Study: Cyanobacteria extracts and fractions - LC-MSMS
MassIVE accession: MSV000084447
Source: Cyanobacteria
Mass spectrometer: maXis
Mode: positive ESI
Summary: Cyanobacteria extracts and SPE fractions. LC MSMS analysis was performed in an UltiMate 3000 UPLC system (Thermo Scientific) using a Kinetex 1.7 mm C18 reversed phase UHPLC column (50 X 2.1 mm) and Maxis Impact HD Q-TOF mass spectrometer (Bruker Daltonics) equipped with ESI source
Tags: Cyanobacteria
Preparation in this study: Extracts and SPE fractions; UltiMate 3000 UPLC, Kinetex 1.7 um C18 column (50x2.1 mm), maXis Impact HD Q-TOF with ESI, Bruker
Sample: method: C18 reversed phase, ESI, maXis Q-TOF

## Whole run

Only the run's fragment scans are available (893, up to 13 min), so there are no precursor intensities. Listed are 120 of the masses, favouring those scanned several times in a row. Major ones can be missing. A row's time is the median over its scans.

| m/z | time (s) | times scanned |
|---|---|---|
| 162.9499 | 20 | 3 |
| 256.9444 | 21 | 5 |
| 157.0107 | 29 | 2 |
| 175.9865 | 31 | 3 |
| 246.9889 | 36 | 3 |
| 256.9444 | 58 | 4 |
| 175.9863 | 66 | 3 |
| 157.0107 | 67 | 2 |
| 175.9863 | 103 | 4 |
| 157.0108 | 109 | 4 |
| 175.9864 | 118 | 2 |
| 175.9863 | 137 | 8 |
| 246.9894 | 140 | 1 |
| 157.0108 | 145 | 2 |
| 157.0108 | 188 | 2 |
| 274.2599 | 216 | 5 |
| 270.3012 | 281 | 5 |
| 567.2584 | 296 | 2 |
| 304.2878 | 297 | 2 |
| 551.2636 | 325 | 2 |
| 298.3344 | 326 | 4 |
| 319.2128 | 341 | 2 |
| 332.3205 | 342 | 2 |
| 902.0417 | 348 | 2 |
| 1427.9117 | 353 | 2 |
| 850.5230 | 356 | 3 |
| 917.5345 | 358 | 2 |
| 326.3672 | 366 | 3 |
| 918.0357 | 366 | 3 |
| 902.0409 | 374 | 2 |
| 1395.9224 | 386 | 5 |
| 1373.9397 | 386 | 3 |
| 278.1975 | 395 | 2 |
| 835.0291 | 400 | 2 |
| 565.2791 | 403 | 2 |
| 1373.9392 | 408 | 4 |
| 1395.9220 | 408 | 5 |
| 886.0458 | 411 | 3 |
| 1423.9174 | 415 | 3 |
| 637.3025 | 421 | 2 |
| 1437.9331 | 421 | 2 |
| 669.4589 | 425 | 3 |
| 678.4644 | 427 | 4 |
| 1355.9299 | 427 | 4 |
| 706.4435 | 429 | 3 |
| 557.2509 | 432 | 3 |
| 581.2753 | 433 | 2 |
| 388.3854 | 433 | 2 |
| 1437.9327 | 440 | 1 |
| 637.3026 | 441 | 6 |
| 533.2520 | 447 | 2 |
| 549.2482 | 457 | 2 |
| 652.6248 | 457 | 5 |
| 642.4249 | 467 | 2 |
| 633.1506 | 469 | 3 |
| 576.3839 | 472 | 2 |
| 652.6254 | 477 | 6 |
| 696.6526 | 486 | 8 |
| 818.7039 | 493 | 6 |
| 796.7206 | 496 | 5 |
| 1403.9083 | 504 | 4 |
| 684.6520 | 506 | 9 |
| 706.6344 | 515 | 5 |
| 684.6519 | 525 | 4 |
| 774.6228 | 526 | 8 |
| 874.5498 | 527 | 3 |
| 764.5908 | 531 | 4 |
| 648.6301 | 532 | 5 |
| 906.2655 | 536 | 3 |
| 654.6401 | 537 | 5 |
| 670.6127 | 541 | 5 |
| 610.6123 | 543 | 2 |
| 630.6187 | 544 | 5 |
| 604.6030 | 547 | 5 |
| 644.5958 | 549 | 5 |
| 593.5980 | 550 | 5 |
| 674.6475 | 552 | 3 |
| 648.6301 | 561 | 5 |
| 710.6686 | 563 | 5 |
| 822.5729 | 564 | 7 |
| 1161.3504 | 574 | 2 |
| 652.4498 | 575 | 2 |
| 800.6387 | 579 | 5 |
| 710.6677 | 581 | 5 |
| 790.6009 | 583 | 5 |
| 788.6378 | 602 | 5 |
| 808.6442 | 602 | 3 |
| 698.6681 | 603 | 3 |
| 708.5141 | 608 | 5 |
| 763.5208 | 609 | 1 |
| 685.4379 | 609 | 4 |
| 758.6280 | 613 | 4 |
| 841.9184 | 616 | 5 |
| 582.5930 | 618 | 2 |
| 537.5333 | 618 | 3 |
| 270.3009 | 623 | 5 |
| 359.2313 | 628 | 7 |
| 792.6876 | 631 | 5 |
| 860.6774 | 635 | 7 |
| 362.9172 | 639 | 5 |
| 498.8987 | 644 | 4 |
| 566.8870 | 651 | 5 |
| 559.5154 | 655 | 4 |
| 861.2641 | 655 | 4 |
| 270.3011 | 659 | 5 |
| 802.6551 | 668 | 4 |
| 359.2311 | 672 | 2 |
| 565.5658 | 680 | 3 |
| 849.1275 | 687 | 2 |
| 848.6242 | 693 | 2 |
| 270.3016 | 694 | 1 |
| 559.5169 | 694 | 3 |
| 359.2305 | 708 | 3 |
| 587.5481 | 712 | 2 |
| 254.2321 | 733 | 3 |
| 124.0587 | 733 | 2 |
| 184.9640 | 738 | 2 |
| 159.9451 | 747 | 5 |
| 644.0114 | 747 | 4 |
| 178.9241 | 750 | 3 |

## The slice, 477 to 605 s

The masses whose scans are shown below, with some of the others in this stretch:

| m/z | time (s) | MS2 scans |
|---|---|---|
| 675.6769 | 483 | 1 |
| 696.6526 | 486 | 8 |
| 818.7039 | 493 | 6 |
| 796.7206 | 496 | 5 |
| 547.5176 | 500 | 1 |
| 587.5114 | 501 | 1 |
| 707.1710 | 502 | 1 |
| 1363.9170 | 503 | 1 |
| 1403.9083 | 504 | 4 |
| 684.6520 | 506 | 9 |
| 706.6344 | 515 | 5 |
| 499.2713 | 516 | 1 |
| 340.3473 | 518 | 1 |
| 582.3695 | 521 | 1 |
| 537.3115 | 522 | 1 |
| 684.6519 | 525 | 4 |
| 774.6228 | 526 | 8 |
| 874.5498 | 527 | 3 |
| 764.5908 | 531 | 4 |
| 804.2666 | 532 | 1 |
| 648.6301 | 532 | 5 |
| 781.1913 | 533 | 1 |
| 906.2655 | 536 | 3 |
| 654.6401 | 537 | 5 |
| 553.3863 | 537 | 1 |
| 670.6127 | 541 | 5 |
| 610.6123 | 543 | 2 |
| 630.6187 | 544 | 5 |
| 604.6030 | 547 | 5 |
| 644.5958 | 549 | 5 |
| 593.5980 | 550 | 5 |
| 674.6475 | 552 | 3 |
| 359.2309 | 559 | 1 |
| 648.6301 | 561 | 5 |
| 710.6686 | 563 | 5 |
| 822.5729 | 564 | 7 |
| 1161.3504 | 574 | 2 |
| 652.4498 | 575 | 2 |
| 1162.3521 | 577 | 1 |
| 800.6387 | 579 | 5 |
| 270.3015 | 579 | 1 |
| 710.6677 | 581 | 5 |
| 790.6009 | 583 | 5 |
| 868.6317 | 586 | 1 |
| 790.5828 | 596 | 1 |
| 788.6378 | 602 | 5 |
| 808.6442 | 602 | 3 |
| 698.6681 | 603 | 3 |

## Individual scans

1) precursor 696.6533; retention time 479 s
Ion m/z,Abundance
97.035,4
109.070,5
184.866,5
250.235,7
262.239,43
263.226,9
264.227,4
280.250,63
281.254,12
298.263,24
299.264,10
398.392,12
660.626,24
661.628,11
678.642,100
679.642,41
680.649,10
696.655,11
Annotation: Ion C43H86NO5+, likely [M+H]+ of C43H85NO5; structure open. Likely class: Sphingolipids.
Peaks:
262.239 C14H32NO3+
660.626 C43H82NO3+ (loss of 2 H2O)
678.642 C43H84NO4+ (loss of H2O)
696.655 C43H86NO5+ (precursor)

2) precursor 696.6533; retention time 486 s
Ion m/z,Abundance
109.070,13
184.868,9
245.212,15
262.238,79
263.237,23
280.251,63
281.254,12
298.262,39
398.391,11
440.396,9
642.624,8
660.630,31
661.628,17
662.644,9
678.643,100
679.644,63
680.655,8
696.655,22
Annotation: Ion C43H86NO5+, likely [M+H]+ of C43H85NO5; structure open. Likely class: Sphingolipids.
Peaks:
245.212 C14H29O3+
262.238 C14H32NO3+
263.237 C18H31O+
642.624 C43H80NO2+ (loss of 3 H2O)
660.630 C43H82NO3+ (loss of 2 H2O)
678.643 C43H84NO4+ (loss of H2O)
696.655 C43H86NO5+ (precursor)

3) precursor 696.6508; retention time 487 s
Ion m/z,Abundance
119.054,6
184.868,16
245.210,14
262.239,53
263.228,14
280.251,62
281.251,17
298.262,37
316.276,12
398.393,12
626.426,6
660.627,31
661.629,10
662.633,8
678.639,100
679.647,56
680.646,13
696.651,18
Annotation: Ion C43H86NO5+, likely [M+H]+ of C43H85NO5; structure open. Likely class: Sphingolipids.
Peaks:
245.210 C14H29O3+
262.239 C14H32NO3+
660.627 C43H82NO3+ (loss of 2 H2O)
678.639 C43H84NO4+ (loss of H2O)
696.651 C43H86NO5+ (precursor)

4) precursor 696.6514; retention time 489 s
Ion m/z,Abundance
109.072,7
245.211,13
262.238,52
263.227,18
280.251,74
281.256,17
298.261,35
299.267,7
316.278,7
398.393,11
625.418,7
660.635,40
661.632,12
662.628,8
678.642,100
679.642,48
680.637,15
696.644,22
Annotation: Ion C43H86NO5+, likely [M+H]+ of C43H85NO5; structure open. Likely class: Sphingolipids.
Peaks:
245.211 C14H29O3+
262.238 C14H32NO3+
660.635 C43H82NO3+ (loss of 2 H2O)
678.642 C43H84NO4+ (loss of H2O)
696.644 C43H86NO5+ (precursor)

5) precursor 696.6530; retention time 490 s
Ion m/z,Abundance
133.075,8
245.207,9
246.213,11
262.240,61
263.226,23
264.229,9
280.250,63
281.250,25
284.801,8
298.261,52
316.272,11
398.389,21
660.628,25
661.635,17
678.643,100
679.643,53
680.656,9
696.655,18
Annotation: Ion C43H86NO5+, likely [M+H]+ of C43H85NO5; structure open. Likely class: Sphingolipids.
Peaks:
262.240 C14H32NO3+
281.250 C18H33O2+
660.628 C43H82NO3+ (loss of 2 H2O)
678.643 C43H84NO4+ (loss of H2O)
696.655 C43H86NO5+ (precursor)

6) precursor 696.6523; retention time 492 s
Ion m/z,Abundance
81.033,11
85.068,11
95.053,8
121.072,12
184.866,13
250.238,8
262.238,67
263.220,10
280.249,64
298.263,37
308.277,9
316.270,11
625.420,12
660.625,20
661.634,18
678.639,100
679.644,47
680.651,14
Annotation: Ion C43H86NO5+, likely [M+H]+ of C43H85NO5; structure open. Likely class: Sphingolipids.
Peaks:
81.033 C5H5O+
262.238 C14H32NO3+
263.220 C14H31O4+
660.625 C43H82NO3+ (loss of 2 H2O)
678.639 C43H84NO4+ (loss of H2O)

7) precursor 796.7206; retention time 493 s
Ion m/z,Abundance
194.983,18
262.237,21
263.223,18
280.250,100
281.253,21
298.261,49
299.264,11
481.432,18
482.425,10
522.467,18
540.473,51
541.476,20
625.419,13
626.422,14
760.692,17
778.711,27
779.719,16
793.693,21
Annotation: Precursor loses H2O to 778.711, 2 H2O to 760.692. No formula scored well. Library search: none.

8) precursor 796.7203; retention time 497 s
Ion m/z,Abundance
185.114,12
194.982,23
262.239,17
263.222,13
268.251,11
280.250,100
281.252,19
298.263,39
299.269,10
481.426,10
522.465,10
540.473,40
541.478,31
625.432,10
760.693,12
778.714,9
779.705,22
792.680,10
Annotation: Precursor loses 2 H2O to 760.693. No formula scored well. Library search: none.

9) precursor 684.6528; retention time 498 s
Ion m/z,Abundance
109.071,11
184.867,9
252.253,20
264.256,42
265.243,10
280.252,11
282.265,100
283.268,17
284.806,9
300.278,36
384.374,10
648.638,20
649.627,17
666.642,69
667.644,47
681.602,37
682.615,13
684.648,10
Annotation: Ion formula probably C42H86NO5+. Some main peaks are unassigned, so the spectrum may be mixed.

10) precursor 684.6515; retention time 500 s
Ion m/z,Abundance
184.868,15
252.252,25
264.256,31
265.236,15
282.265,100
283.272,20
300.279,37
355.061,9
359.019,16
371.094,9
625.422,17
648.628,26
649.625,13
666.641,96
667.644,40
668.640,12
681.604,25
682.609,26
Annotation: Ion formula probably C42H86NO5+. Some main peaks are unassigned, so the spectrum may be mixed.

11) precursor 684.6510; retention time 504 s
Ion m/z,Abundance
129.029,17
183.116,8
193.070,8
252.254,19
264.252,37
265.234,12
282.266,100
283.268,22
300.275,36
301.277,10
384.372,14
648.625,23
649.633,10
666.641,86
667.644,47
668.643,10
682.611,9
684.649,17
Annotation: Ion formula probably C42H86NO5+. Some main peaks are unassigned, so the spectrum may be mixed.

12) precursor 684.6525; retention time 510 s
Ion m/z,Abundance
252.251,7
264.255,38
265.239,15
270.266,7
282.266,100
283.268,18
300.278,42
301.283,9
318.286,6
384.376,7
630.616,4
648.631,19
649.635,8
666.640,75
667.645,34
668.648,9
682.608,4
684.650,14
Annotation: Ion formula probably C42H86NO5+. Likely class: Sphingolipids.
Peaks:
648.631 C42H82NO3+ (loss of 2 H2O)
666.640 C42H84NO4+ (loss of H2O)
684.650 C42H86NO5+ (precursor)

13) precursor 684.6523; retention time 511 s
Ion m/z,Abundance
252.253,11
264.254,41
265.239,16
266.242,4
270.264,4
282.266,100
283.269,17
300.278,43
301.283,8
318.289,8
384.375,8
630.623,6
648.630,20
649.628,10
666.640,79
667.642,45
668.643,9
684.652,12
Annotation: Ion formula probably C42H86NO5+. Likely class: Sphingolipids.
Peaks:
630.623 C42H80NO2+ (loss of 3 H2O)
648.630 C42H82NO3+ (loss of 2 H2O)
666.640 C42H84NO4+ (loss of H2O)
684.652 C42H86NO5+ (precursor)

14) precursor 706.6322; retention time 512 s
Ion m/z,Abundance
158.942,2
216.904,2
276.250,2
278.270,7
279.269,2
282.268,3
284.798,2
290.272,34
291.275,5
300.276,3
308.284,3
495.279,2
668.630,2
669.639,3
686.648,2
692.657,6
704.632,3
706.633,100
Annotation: Likely the lipid Cer 42:0;O4 (C42H85NO5, [M+Na]+). Another ion of the same compound would help confirm this.
Peaks:
276.250 C15H34NO3+
290.272 C16H36NO3+
669.639 C42H85O5+ (loss of NNa)
706.633 C42H85NNaO5+ (precursor)

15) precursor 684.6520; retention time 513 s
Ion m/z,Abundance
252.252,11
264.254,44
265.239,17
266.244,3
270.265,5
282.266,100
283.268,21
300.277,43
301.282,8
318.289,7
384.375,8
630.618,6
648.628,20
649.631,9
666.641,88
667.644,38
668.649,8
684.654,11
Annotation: Ion formula probably C42H86NO5+. Some main peaks are unassigned, so the spectrum may be mixed.

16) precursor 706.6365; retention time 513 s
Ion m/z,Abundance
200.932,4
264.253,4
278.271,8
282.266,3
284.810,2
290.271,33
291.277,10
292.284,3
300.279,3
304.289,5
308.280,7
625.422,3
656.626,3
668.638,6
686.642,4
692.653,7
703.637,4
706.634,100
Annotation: Ion formula probably C42H85NNaO5+. Another ion of the same compound would help confirm this.

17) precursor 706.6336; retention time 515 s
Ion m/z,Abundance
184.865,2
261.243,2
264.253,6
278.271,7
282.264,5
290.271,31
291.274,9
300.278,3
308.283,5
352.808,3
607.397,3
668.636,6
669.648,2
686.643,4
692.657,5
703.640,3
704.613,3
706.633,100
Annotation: Ion formula probably C42H85NNaO5+. Another ion of the same compound would help confirm this.

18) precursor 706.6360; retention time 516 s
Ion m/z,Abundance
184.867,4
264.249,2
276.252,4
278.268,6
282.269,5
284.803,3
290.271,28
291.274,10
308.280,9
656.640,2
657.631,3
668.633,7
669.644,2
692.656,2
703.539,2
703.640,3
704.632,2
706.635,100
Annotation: Likely the lipid Cer 42:0;O4 (C42H85NO5, [M+Na]+). Another ion of the same compound would help confirm this.
Peaks:
276.252 C15H34NO3+
290.271 C16H36NO3+
669.644 C42H85O5+ (loss of NNa)
706.635 C42H85NNaO5+ (precursor)

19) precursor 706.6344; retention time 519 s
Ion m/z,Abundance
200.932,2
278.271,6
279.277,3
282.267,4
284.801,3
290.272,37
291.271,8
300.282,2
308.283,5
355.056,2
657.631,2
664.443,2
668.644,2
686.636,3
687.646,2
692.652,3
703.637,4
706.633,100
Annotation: Ion formula probably C42H85NNaO5+. Another ion of the same compound would help confirm this.

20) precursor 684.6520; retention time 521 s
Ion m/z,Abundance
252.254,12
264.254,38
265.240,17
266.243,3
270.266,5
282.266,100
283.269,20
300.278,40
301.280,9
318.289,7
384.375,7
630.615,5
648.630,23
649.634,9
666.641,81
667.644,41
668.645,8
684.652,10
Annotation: Ion formula probably C42H86NO5+. Likely class: Sphingolipids.
Peaks:
630.615 C42H80NO2+ (loss of 3 H2O)
648.630 C42H82NO3+ (loss of 2 H2O)
666.641 C42H84NO4+ (loss of H2O)
684.652 C42H86NO5+ (precursor)

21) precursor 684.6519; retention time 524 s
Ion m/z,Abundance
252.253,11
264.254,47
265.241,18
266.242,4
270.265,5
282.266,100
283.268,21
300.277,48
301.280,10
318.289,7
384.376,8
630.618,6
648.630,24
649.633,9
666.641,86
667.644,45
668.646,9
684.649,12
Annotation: Ion formula probably C42H86NO5+. Some main peaks are unassigned, so the spectrum may be mixed.

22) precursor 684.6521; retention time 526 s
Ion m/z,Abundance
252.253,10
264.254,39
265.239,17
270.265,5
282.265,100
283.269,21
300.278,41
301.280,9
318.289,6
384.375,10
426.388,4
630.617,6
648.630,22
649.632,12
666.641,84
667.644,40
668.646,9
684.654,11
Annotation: Ion formula probably C42H86NO5+. Likely class: Sphingolipids.
Peaks:
630.617 C42H80NO2+ (loss of 3 H2O)
648.630 C42H82NO3+ (loss of 2 H2O)
666.641 C42H84NO4+ (loss of H2O)
684.654 C42H86NO5+ (precursor)

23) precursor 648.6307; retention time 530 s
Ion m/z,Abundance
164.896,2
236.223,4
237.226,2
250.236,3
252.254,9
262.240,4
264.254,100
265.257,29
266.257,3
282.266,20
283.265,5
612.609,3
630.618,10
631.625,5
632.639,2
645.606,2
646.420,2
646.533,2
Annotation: Ion formula probably C42H82NO3+. Some main peaks are unassigned, so the spectrum may be mixed.

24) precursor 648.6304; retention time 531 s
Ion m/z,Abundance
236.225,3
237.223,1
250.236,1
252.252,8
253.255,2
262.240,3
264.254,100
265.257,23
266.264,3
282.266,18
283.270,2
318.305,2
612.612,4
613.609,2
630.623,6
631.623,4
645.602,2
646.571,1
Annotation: Ion formula probably C42H82NO3+. Some main peaks are unassigned, so the spectrum may be mixed.

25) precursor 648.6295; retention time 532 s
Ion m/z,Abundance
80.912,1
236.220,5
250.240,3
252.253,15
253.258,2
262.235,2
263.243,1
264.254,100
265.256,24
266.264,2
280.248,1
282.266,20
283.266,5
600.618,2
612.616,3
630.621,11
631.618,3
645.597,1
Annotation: Ion formula probably C42H82NO3+. Some main peaks are unassigned, so the spectrum may be mixed.

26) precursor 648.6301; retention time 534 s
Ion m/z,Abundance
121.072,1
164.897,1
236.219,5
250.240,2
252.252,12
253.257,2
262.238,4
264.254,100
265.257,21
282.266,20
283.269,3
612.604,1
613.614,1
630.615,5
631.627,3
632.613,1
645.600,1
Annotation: Ion formula probably C42H82NO3+. Some main peaks are unassigned, so the spectrum may be mixed.

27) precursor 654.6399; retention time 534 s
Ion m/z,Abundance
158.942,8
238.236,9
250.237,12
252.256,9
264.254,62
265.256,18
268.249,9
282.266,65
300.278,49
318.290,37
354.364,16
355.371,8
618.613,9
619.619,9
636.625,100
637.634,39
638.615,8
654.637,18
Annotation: Likely the lipid Cer 41:0;O3 (C41H83NO4, [M+H]+).
Peaks:
618.613 C41H80NO2+ (loss of 2 H2O)
636.625 C41H82NO3+ (loss of H2O)
654.637 C41H84NO4+ (precursor)

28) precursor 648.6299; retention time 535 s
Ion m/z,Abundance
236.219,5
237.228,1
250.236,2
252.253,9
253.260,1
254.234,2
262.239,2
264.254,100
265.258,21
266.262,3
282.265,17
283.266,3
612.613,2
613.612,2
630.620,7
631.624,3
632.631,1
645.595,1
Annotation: Ion formula probably C42H82NO3+. Some main peaks are unassigned, so the spectrum may be mixed.

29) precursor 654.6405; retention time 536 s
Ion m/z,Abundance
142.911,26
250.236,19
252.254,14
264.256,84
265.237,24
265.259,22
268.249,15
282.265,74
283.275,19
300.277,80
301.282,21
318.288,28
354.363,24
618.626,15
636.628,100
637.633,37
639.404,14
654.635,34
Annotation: Likely the lipid Cer 41:0;O3 (C41H83NO4, [M+H]+). Some main peaks are unassigned, so the spectrum may be mixed.

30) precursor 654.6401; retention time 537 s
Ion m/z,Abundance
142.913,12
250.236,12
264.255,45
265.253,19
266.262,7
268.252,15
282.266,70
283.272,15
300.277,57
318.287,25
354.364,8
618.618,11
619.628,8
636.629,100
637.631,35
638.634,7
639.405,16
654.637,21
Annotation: Likely the lipid Cer 41:0;O3 (C41H83NO4, [M+H]+). Some main peaks are unassigned, so the spectrum may be mixed.

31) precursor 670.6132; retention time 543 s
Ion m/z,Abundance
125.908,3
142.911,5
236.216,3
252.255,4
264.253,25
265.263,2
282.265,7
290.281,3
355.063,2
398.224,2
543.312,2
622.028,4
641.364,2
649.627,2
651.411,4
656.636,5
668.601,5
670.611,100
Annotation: Ion formula probably C42H81NNaO3+. Another ion of the same compound would help confirm this.

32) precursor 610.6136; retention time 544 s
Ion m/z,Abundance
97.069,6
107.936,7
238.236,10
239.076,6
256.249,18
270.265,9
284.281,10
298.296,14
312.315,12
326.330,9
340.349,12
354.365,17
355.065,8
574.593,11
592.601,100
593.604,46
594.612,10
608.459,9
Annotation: Ion formula probably C39H80NO3+.
Peaks:
574.593 C39H76NO+ (loss of 2 H2O)
592.601 C39H78NO2+ (loss of H2O)

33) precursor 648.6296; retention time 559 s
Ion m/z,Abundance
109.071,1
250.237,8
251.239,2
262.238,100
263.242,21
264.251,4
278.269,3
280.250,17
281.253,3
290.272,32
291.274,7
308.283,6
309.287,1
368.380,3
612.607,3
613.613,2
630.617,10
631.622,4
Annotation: Ion C42H82NO3+, likely [M+H]+ of C42H81NO3; structure open.
Peaks:
262.238 C14H32NO3+
290.272 C16H36NO3+
630.617 C42H80NO2+ (loss of H2O)

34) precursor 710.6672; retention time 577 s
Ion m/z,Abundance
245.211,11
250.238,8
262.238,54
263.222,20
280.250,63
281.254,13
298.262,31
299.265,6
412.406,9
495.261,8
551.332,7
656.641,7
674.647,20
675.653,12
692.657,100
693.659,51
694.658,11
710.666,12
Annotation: Ion formula probably C44H88NO5+.
Peaks:
245.211 C14H29O3+
262.238 C14H32NO3+
263.222 C14H31O4+
656.641 C44H82NO2+ (loss of 3 H2O)
674.647 C44H84NO3+ (loss of 2 H2O)
692.657 C44H86NO4+ (loss of H2O)
710.666 C44H88NO5+ (precursor)

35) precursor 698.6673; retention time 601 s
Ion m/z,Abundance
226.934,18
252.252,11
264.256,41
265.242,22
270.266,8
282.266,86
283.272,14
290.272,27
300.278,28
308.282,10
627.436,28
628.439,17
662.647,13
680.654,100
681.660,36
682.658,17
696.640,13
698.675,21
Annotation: Ion formula probably C43H88NO5+.

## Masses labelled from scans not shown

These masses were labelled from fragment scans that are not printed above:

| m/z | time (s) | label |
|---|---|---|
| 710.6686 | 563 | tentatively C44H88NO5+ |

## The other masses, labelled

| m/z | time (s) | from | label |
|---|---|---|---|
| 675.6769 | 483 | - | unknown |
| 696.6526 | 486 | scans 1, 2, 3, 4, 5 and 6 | probably C43H85NO5 [M+H]+ |
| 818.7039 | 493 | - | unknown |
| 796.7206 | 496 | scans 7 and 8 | unknown |
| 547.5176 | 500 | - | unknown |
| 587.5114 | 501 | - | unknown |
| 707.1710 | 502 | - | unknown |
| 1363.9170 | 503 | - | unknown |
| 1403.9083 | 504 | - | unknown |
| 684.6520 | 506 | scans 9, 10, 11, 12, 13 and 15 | tentatively C42H86NO5+ (the spectrum may be mixed) |
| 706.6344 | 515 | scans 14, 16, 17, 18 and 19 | likely Cer 42:0;O4, C42H85NO5 [M+Na]+ |
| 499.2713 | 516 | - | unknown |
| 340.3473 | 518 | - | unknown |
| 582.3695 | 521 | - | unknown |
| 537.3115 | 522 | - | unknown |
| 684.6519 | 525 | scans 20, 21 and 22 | tentatively C42H86NO5+ |
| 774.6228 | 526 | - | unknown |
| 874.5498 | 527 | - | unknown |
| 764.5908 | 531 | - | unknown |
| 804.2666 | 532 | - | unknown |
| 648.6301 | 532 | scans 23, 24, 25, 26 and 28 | tentatively C42H82NO3+ (the spectrum may be mixed) |
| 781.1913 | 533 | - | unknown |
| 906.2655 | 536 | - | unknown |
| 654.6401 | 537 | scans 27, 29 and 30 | likely Cer 41:0;O3, C41H83NO4 [M+H]+ |
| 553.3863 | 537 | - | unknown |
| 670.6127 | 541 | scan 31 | tentatively C42H81NNaO3+ |
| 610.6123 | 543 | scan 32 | tentatively C39H80NO3+ |
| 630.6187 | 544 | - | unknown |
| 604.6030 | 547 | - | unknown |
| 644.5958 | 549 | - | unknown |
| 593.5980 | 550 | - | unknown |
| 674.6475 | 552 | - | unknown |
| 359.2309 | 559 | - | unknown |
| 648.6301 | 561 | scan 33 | probably C42H81NO3 [M+H]+ |
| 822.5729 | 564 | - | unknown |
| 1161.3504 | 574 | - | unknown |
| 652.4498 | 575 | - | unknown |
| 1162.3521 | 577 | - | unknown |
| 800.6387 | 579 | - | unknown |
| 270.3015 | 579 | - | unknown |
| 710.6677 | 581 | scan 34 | tentatively C44H88NO5+ |
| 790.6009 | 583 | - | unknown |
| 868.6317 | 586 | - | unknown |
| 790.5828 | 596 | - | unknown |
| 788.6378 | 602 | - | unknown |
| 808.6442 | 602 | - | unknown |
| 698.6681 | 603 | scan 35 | tentatively C43H88NO5+ |